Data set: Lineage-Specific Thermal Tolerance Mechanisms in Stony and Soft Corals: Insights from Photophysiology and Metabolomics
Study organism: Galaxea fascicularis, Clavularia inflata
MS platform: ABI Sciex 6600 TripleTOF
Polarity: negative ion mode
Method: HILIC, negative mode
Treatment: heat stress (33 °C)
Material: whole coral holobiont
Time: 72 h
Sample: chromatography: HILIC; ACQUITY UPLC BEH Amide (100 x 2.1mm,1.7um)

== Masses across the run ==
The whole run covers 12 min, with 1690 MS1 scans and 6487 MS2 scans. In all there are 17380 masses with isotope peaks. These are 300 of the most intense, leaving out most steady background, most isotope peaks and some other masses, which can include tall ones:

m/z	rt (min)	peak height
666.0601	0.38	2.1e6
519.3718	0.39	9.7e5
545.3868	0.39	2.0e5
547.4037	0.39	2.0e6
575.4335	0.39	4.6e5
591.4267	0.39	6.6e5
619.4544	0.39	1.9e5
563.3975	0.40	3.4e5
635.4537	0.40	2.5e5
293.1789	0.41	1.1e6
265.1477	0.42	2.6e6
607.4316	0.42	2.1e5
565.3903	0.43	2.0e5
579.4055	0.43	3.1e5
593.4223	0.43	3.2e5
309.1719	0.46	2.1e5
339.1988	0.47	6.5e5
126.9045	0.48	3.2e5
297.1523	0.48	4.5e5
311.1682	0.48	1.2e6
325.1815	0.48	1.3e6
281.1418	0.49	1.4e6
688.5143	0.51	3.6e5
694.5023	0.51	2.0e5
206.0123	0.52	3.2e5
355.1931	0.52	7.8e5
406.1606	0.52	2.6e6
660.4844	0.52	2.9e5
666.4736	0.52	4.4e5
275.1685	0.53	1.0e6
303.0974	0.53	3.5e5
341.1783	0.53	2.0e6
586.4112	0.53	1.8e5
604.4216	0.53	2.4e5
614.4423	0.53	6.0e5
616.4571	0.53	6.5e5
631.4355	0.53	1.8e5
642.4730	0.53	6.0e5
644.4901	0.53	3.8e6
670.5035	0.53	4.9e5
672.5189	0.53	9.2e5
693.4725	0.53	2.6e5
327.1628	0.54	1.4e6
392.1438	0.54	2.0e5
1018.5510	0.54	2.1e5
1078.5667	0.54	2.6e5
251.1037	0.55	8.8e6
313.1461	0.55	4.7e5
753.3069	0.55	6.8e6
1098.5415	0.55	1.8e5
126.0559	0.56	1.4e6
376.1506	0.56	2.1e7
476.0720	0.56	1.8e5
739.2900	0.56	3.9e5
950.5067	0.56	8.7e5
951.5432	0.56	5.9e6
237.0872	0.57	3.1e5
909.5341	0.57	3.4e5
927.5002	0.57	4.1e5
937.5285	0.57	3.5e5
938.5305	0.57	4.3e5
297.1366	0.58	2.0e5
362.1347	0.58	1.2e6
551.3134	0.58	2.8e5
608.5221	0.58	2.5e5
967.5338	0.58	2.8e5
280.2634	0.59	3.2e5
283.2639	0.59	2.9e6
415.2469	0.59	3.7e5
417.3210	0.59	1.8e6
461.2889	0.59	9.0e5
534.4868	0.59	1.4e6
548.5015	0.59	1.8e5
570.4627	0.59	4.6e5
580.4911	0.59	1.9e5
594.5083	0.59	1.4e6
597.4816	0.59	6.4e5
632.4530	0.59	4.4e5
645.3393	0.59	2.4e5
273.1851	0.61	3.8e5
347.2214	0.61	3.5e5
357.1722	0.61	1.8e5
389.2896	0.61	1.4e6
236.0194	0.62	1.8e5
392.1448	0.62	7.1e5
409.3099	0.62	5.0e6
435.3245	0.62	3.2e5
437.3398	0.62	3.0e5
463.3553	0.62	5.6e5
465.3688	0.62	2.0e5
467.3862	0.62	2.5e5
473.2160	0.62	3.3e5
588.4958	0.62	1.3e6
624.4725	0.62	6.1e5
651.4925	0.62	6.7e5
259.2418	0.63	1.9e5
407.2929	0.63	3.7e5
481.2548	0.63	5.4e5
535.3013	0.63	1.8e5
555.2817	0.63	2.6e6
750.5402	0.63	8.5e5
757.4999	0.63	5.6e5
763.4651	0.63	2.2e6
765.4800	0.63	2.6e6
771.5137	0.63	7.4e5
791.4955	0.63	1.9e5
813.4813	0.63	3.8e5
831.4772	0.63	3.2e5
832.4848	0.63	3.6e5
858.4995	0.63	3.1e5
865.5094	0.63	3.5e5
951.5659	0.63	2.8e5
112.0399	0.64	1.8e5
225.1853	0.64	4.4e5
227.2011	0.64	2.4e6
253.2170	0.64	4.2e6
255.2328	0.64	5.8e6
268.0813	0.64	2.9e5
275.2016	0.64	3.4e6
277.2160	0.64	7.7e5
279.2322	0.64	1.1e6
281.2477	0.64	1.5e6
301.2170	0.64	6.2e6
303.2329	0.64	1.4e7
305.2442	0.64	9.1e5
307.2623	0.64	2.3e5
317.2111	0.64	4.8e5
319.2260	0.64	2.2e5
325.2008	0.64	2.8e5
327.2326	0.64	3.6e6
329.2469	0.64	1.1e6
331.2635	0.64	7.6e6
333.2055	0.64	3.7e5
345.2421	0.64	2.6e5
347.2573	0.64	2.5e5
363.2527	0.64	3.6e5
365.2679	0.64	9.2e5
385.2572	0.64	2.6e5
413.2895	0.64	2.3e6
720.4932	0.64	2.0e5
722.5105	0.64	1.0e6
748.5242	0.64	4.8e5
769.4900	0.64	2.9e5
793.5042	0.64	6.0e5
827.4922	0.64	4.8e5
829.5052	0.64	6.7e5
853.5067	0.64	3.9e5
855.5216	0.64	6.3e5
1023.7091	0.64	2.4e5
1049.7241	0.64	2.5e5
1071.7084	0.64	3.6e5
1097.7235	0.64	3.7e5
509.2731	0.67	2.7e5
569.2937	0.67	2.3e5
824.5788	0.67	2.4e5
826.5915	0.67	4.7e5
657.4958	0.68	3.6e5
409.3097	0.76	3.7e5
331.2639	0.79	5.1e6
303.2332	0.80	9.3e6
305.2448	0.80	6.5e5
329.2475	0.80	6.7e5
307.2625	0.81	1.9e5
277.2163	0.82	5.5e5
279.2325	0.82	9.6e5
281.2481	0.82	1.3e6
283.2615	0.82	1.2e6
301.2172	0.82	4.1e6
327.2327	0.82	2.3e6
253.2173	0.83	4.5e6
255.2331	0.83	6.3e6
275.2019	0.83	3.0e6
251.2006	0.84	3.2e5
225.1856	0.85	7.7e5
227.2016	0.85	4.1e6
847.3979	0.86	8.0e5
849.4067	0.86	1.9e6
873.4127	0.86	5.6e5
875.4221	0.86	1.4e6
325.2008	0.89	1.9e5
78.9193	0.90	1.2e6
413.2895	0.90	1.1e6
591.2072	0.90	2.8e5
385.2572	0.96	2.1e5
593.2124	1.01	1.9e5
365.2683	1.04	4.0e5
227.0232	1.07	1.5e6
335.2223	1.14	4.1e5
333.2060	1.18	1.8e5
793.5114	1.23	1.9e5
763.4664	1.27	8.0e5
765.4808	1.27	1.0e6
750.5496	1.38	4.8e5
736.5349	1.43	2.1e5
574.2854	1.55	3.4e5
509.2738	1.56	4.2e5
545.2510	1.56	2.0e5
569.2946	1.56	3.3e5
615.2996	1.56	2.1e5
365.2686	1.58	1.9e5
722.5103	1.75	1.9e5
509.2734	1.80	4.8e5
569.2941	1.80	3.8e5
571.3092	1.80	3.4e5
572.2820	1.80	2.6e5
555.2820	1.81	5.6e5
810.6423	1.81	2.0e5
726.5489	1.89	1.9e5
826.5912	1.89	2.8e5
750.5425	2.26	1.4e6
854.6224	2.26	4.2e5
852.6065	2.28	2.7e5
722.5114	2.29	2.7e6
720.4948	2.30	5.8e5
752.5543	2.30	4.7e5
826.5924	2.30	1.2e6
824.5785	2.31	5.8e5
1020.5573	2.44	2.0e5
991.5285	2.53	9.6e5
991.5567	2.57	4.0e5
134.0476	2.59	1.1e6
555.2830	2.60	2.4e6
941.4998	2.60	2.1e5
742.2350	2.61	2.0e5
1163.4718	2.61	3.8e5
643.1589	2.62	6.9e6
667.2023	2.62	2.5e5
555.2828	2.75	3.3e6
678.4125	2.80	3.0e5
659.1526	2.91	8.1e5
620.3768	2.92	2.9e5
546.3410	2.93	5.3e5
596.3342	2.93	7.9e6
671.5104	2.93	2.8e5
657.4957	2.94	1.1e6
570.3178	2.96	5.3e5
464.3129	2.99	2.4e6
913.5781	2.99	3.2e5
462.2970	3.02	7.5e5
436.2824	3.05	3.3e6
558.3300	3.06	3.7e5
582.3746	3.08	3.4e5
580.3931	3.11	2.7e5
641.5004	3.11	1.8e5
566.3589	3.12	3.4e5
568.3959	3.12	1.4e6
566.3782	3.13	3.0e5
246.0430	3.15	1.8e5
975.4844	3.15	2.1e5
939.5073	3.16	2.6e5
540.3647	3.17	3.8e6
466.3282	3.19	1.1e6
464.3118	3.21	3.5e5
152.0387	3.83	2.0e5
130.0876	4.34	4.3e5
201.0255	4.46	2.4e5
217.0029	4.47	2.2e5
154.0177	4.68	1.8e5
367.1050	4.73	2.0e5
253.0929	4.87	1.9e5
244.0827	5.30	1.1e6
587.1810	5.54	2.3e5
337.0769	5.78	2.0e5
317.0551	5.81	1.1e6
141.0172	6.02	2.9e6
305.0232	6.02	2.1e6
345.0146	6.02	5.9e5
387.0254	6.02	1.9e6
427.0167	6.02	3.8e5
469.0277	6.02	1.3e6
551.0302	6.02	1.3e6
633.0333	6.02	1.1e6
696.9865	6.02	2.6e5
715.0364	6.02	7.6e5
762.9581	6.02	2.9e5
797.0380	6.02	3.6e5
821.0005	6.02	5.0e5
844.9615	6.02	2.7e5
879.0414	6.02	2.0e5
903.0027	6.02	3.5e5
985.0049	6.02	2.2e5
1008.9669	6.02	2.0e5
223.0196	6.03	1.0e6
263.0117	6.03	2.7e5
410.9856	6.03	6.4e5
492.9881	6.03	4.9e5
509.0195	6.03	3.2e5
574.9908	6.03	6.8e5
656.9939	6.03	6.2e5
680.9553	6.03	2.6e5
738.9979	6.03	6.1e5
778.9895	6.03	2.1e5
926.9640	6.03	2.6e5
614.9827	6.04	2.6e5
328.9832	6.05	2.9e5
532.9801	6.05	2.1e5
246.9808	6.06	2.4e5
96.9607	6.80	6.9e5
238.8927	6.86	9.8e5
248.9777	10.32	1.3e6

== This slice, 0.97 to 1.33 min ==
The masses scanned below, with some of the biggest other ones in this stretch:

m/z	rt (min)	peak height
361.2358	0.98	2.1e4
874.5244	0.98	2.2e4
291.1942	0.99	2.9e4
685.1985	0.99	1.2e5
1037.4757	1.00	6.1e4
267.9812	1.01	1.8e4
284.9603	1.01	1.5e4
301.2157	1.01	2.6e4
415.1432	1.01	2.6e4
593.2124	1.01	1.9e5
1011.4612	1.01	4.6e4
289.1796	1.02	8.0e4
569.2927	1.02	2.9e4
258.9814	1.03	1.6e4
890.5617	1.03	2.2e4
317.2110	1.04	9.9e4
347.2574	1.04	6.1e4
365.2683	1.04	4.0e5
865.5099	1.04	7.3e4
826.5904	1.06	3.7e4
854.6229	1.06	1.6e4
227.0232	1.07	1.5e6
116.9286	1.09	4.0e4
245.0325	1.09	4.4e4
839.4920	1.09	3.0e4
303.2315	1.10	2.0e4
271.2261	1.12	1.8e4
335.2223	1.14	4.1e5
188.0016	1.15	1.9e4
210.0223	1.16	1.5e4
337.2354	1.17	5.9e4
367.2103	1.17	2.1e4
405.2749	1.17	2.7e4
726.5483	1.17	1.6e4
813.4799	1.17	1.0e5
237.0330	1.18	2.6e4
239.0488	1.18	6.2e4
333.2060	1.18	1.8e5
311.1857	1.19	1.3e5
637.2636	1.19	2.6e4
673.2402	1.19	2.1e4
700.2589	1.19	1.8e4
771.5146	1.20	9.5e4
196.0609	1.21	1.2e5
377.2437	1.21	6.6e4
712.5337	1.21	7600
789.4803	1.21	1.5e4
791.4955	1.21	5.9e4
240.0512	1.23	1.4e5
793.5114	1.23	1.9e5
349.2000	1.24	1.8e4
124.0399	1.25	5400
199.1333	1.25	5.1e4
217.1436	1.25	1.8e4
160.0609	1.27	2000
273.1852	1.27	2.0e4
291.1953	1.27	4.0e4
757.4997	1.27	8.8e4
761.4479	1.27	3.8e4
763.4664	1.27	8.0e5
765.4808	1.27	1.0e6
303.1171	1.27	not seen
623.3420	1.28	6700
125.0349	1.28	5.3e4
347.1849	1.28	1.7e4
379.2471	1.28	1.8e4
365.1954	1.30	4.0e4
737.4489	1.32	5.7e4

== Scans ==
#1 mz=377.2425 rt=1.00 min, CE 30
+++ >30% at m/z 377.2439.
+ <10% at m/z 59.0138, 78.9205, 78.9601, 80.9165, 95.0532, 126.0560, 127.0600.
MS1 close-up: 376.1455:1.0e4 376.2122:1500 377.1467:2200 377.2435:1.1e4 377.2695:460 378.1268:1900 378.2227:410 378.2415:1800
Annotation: The ion is C19H38O5P-. A better scan would help confirm this.

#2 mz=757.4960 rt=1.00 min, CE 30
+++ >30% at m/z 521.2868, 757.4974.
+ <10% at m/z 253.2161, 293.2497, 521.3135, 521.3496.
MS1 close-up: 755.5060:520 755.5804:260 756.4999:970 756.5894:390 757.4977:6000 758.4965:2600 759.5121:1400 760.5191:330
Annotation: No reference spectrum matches. Formula candidates: C41H74O10P-, score 0.58. The first would be C41H75O10P as [M-H]-. Assuming C41H74O10P-: fragment formulas: 521.2868 C25H46O9P-, 293.2497 C19H33O2-, 253.2161 C16H29O2-.

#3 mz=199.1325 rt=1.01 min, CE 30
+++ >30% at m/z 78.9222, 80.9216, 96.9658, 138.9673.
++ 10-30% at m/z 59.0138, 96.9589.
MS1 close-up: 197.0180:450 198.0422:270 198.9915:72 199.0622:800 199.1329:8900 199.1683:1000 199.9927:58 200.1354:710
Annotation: Best ion formula, uncertain: C11H19O3-. A better scan would help confirm this. Much of the strong signal is not assigned to this ion.

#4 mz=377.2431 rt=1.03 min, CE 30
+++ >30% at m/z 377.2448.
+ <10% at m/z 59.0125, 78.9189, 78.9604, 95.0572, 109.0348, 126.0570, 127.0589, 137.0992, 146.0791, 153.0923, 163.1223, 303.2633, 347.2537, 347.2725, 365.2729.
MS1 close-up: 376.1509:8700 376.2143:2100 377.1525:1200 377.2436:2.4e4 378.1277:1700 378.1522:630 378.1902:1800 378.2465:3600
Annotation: The ion is C19H38O5P-. A better scan would help confirm this.

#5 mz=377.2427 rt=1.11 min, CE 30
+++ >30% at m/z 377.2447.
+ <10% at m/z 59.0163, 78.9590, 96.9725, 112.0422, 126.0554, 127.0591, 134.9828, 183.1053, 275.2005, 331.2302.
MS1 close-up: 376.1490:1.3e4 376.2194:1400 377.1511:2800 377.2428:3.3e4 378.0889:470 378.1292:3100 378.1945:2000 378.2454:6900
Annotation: The ion is C19H38O5P-. A better scan would help confirm this.

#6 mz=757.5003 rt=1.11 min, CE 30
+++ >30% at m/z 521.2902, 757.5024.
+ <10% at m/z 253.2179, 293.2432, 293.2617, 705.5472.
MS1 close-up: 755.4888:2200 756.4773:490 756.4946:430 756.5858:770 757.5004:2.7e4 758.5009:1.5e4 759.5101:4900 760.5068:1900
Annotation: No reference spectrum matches. Formula candidates: C36H73N2O14-, score 0.09.

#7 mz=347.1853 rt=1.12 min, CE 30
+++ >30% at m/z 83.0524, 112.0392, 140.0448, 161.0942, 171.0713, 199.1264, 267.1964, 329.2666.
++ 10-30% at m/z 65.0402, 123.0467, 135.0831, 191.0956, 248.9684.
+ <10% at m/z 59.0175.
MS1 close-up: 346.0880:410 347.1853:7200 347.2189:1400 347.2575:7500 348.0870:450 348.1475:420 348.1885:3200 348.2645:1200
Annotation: The ion is C20H27O5-. A better scan would help confirm this. The spectrum may be mixed.

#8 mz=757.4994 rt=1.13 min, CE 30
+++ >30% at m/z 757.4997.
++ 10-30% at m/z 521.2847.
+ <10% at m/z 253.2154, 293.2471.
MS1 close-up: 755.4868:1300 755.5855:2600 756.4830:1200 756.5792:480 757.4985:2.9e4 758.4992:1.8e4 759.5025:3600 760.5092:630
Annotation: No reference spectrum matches. Formula candidates: C41H74O10P-, score 0.63; C48H69O7-, score 0.17. The first would be C41H75O10P as [M-H]-. Assuming C41H74O10P-: assigned ions: 521.2847 C25H46O9P-, 293.2471 C19H33O2-, 253.2154 C16H29O2-.

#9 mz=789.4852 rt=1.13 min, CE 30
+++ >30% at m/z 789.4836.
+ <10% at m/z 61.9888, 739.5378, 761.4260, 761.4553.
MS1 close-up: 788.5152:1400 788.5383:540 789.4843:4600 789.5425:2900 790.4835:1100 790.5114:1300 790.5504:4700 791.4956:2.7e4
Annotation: Best ion formula, uncertain: C41H74O12P-. This ion alone may not settle the call.

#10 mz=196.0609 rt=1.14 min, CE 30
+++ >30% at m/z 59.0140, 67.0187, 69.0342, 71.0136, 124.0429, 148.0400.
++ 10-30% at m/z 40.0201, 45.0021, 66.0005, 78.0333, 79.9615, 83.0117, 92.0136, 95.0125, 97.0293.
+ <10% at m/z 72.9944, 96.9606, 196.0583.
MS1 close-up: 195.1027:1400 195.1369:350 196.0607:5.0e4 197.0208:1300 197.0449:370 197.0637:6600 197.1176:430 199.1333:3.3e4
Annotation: The ion is C9H10NO4-.
Assigned peaks:
  148.0400: C8H6NO2- (loss of CH4O2)
  97.0293: C5H5O2- (loss of C4H5NO2)
  95.0125: C5H3O2-
  78.0333: C5H4N-
  72.9944: C2HO3-
  71.0136: C3H3O2-
  69.0342: C4H5O-
  67.0187: C4H3O-
  59.0140: C2H3O2-
  40.0201: C2H2N-

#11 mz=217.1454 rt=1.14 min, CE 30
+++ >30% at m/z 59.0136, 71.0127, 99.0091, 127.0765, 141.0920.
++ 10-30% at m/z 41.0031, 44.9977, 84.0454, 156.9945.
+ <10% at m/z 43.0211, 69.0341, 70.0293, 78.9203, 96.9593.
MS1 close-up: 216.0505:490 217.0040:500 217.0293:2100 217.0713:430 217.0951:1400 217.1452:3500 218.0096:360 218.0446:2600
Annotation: The ion is C11H21O4-. A better scan would help confirm this. The spectrum may be mixed.
Assigned peaks:
  141.0920: C8H13O2- (loss of C3H8O2)
  127.0765: C7H11O2- (loss of C4H10O2)
  99.0091: C4H3O3-
  71.0127: C3H3O2-
  69.0341: C4H5O-
  59.0136: C2H3O2-
  44.9977: CHO2-
  41.0031: C2HO-

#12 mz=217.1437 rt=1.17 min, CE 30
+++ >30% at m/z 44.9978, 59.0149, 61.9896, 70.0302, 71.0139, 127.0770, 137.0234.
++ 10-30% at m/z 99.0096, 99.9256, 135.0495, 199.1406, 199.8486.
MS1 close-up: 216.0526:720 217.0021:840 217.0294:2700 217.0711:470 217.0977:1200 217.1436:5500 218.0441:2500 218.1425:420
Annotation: The ion is C11H21O4-.
Assigned peaks:
  127.0770: C7H11O2- (loss of C4H10O2)
  99.0096: C4H3O3-
  71.0139: C3H3O2-
  59.0149: C2H3O2-
  44.9978: CHO2-

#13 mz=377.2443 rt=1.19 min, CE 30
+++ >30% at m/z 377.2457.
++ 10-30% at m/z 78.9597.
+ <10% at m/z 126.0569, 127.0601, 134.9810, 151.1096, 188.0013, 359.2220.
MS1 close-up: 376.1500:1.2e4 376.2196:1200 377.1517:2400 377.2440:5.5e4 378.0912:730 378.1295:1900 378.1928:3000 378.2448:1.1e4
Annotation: Ion C19H38O5P-, likely [M-H]- of C19H39O5P; structure open. A better scan would help confirm this.
Assigned peaks:
  377.2457: C19H38O5P- (precursor)
  78.9597: O3P-
Ranked candidates for C19H39O5P [M-H]-:
  CCCCCCCCCCCCCCCCOCC1COP(=O)(O)O1 (11%)
  not listed (89%)

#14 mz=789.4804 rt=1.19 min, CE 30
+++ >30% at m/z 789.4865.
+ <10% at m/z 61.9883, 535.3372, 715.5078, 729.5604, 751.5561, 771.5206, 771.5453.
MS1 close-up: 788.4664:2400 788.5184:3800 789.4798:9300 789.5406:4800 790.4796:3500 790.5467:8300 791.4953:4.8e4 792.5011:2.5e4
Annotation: Best ion formula, uncertain: C41H74O12P-. This ion alone may not settle the call.

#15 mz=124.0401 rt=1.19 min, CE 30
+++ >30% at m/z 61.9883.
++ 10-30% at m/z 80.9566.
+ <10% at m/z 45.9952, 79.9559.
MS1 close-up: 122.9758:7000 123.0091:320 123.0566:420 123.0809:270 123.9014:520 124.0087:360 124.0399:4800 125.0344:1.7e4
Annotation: Best ion formula, uncertain: C6H6NO2-. A better scan would help confirm this. Much of the strong signal is not assigned to this ion.

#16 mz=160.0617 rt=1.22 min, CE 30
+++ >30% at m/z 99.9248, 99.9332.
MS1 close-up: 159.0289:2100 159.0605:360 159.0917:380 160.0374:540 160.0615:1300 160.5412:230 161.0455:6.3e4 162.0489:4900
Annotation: The ion is C6H10NO4-. A better scan would help confirm this. Much of the strong signal is not assigned to this ion.

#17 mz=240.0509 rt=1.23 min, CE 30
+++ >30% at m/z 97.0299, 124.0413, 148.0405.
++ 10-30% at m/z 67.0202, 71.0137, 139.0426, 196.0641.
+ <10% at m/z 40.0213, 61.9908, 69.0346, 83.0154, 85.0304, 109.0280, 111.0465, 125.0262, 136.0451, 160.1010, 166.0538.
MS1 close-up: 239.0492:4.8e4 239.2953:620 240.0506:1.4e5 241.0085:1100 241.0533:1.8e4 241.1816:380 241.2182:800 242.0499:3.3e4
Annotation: Ion C10H10NO6-, likely [M-H]- of C10H11NO6; structure open.
Assigned peaks:
  148.0405: C8H6NO2- (loss of C2H4O4)
  124.0413: C6H6NO2-
  111.0465: C6H7O2-
  109.0280: C6H5O2-
  97.0299: C5H5O2-
  85.0304: C4H5O2-
  83.0154: C4H3O2-
  71.0137: C3H3O2-
  69.0346: C4H5O-
  67.0202: C4H3O-

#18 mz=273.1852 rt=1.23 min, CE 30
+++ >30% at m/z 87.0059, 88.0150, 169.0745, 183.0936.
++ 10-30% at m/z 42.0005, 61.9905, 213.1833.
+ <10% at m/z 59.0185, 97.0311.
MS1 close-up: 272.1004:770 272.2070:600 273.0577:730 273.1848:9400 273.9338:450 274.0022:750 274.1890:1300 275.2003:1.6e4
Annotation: Best ion formula, uncertain: C18H25O2-. This ion alone may not settle the call. Much of the strong signal is not assigned to this ion.

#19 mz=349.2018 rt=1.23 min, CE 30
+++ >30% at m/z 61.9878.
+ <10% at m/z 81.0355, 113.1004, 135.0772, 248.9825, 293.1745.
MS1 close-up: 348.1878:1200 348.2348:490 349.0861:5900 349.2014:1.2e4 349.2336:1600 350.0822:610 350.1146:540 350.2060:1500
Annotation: Best ion formula, uncertain: C20H29O5-. A better scan would help confirm this. Much of the strong signal is not assigned to this ion.

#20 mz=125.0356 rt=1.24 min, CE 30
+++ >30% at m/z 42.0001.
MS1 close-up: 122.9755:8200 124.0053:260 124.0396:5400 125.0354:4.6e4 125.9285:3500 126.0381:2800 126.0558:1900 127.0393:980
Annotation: The ion is C5H5N2O2-. A better scan would help confirm this.
Assigned peaks:
  42.0001: CNO- (loss of C4H5NO)
Ranked candidates for C5H6N2O2 [M-H]-:
  Thymine, Cc1cnc(O)nc1O (17%)
  not listed (83%)

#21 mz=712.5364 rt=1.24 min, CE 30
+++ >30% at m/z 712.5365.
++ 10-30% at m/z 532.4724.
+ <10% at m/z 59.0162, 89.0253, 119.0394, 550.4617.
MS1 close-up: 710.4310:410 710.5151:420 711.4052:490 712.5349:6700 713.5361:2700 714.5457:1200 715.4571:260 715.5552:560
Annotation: Ion C40H74NO9-, likely [M-H]- of C40H75NO9; structure open.
Assigned peaks:
  712.5365: C40H74NO9- (precursor)
  532.4724: C34H62NO3-
  89.0253: C3H5O3-

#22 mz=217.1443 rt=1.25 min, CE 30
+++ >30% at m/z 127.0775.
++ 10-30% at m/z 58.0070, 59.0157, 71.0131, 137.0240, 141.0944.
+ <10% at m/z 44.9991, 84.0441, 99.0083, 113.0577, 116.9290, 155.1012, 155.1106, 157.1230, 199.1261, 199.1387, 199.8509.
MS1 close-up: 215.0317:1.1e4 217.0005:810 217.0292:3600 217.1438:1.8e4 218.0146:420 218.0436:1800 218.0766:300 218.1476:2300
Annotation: The ion is C11H21O4-.
Assigned peaks:
  157.1230: C9H17O2- (loss of C2H4O2)
  127.0775: C7H11O2- (loss of C4H10O2)
  99.0083: C4H3O3-
  71.0131: C3H3O2-
  44.9991: CHO2-

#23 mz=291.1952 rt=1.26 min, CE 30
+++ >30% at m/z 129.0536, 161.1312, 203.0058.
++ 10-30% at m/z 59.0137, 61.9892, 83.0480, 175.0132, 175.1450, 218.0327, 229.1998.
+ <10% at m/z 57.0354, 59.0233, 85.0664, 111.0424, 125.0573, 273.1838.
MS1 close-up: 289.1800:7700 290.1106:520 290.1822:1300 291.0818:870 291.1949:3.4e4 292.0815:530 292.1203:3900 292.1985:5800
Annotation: The ion is C18H27O3-. A better scan would help confirm this. Much of the strong signal is not assigned to this ion.

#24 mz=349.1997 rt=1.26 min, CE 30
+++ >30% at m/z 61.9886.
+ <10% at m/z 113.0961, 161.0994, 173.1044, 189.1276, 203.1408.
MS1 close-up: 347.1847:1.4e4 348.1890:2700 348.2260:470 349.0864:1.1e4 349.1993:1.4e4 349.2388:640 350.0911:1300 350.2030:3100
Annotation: Best ion formula, uncertain: C20H29O5-. A better scan would help confirm this. Much of the strong signal is not assigned to this ion.

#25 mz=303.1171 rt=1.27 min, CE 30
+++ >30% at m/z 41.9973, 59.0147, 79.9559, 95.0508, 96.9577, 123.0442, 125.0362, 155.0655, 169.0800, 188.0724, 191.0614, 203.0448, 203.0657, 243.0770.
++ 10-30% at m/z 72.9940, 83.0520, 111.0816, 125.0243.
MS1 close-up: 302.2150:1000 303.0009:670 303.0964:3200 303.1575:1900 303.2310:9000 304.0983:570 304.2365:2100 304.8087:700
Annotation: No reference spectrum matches. No formula scored well. By mass alone: 72.9940 C2HO3-, 59.0147 C2H3O2-.

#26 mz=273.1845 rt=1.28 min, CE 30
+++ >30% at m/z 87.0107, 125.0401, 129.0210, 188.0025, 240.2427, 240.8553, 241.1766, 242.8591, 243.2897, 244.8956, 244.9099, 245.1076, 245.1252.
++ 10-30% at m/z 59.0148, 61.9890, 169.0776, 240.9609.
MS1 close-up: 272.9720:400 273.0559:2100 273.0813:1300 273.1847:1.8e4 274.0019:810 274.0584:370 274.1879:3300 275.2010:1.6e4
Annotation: Best ion formula, uncertain: C18H25O2-. This ion alone may not settle the call. Much of the strong signal is not assigned to this ion.

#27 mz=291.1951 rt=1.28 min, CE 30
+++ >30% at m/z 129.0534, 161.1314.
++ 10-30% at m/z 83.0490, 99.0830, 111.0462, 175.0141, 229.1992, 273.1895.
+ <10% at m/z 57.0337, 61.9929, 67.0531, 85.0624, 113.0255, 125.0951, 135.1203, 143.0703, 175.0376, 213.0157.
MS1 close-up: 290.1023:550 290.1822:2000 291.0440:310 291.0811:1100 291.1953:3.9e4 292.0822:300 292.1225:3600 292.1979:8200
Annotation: The ion is C18H27O3-. A better scan would help confirm this. Much of the strong signal is not assigned to this ion.

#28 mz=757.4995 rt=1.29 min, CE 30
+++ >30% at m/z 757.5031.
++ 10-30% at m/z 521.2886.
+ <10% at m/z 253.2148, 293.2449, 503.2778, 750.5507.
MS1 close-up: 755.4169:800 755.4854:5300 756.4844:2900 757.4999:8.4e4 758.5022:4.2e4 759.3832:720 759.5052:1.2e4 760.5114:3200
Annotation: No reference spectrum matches. Formula candidates: C41H74O10P-, score 0.58. The first would be C41H75O10P as [M-H]-. Assuming C41H74O10P-: fragment formulas: 521.2886 C25H46O9P-, 293.2449 C19H33O2-, 253.2148 C16H29O2-.

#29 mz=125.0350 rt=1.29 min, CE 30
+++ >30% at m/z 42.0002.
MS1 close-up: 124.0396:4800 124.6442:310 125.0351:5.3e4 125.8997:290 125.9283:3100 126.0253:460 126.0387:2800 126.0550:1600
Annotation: The ion is C5H5N2O2-.
Assigned peaks:
  42.0002: CNO- (loss of C4H5NO)
Ranked candidates for C5H6N2O2 [M-H]-:
  Thymine, Cc1cnc(O)nc1O (21%)
  not listed (79%)

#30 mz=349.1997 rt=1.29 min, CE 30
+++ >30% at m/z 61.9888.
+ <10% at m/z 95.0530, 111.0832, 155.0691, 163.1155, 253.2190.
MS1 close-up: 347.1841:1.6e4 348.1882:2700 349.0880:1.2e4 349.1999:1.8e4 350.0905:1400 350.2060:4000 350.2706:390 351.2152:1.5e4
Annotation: Best ion formula, uncertain: C20H29O5-. A better scan would help confirm this. Much of the strong signal is not assigned to this ion.

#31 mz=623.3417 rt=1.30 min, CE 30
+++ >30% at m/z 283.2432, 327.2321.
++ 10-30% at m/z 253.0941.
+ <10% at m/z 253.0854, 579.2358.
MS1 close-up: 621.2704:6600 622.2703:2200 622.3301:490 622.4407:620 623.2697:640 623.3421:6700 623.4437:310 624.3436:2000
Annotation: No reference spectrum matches. Formula candidates: C33H51O11-, score 0.28; C26H55O16-, score 0.24.

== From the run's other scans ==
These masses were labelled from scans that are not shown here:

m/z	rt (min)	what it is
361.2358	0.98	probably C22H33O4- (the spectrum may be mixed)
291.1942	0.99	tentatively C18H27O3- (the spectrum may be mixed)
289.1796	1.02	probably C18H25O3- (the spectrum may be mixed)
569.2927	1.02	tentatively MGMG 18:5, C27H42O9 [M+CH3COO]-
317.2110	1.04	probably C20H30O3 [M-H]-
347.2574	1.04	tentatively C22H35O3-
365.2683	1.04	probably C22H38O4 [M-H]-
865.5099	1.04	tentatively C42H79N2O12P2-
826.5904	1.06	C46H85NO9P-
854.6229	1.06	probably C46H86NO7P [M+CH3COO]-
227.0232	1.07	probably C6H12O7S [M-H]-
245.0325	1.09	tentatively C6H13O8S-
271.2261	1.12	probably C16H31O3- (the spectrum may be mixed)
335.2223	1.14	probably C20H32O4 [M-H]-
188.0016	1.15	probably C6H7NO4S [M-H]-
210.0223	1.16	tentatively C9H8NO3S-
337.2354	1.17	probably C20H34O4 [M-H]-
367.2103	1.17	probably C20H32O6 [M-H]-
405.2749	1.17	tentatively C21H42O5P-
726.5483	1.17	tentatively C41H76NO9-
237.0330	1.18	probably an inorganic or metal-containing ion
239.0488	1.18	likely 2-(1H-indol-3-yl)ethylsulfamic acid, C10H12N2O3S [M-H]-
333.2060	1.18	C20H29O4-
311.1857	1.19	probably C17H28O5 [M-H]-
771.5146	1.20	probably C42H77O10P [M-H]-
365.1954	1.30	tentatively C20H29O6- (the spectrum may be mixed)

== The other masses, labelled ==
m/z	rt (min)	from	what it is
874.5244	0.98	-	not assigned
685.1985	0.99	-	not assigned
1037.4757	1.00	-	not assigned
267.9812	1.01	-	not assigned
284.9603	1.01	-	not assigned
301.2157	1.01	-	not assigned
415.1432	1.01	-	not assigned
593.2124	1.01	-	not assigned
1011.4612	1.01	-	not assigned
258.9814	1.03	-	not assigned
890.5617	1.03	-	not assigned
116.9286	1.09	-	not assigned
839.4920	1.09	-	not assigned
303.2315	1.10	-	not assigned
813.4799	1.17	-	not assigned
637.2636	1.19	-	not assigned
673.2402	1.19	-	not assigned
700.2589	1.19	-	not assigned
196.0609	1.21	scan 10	C9H10NO4-
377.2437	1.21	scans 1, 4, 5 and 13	probably C19H39O5P [M-H]-
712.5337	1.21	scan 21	probably C40H75NO9 [M-H]-
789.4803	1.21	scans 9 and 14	tentatively C41H74O12P-
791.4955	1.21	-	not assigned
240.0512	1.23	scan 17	probably C10H11NO6 [M-H]-
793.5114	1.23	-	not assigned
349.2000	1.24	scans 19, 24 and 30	tentatively C20H29O5- (the spectrum may be mixed)
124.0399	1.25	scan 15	tentatively C6H6NO2- (the spectrum may be mixed)
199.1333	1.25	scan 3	tentatively C11H19O3- (the spectrum may be mixed)
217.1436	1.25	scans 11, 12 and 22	probably C11H21O4- (the spectrum may be mixed)
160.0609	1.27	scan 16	probably C6H10NO4- (the spectrum may be mixed)
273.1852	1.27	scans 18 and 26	tentatively C18H25O2- (the spectrum may be mixed)
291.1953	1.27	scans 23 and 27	probably C18H27O3- (the spectrum may be mixed)
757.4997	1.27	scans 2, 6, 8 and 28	not assigned
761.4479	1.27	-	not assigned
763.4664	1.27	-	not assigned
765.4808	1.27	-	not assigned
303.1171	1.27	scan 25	not assigned
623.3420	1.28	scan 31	not assigned
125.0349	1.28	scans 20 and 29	probably C5H5N2O2-
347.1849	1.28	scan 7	probably C20H27O5- (the spectrum may be mixed)
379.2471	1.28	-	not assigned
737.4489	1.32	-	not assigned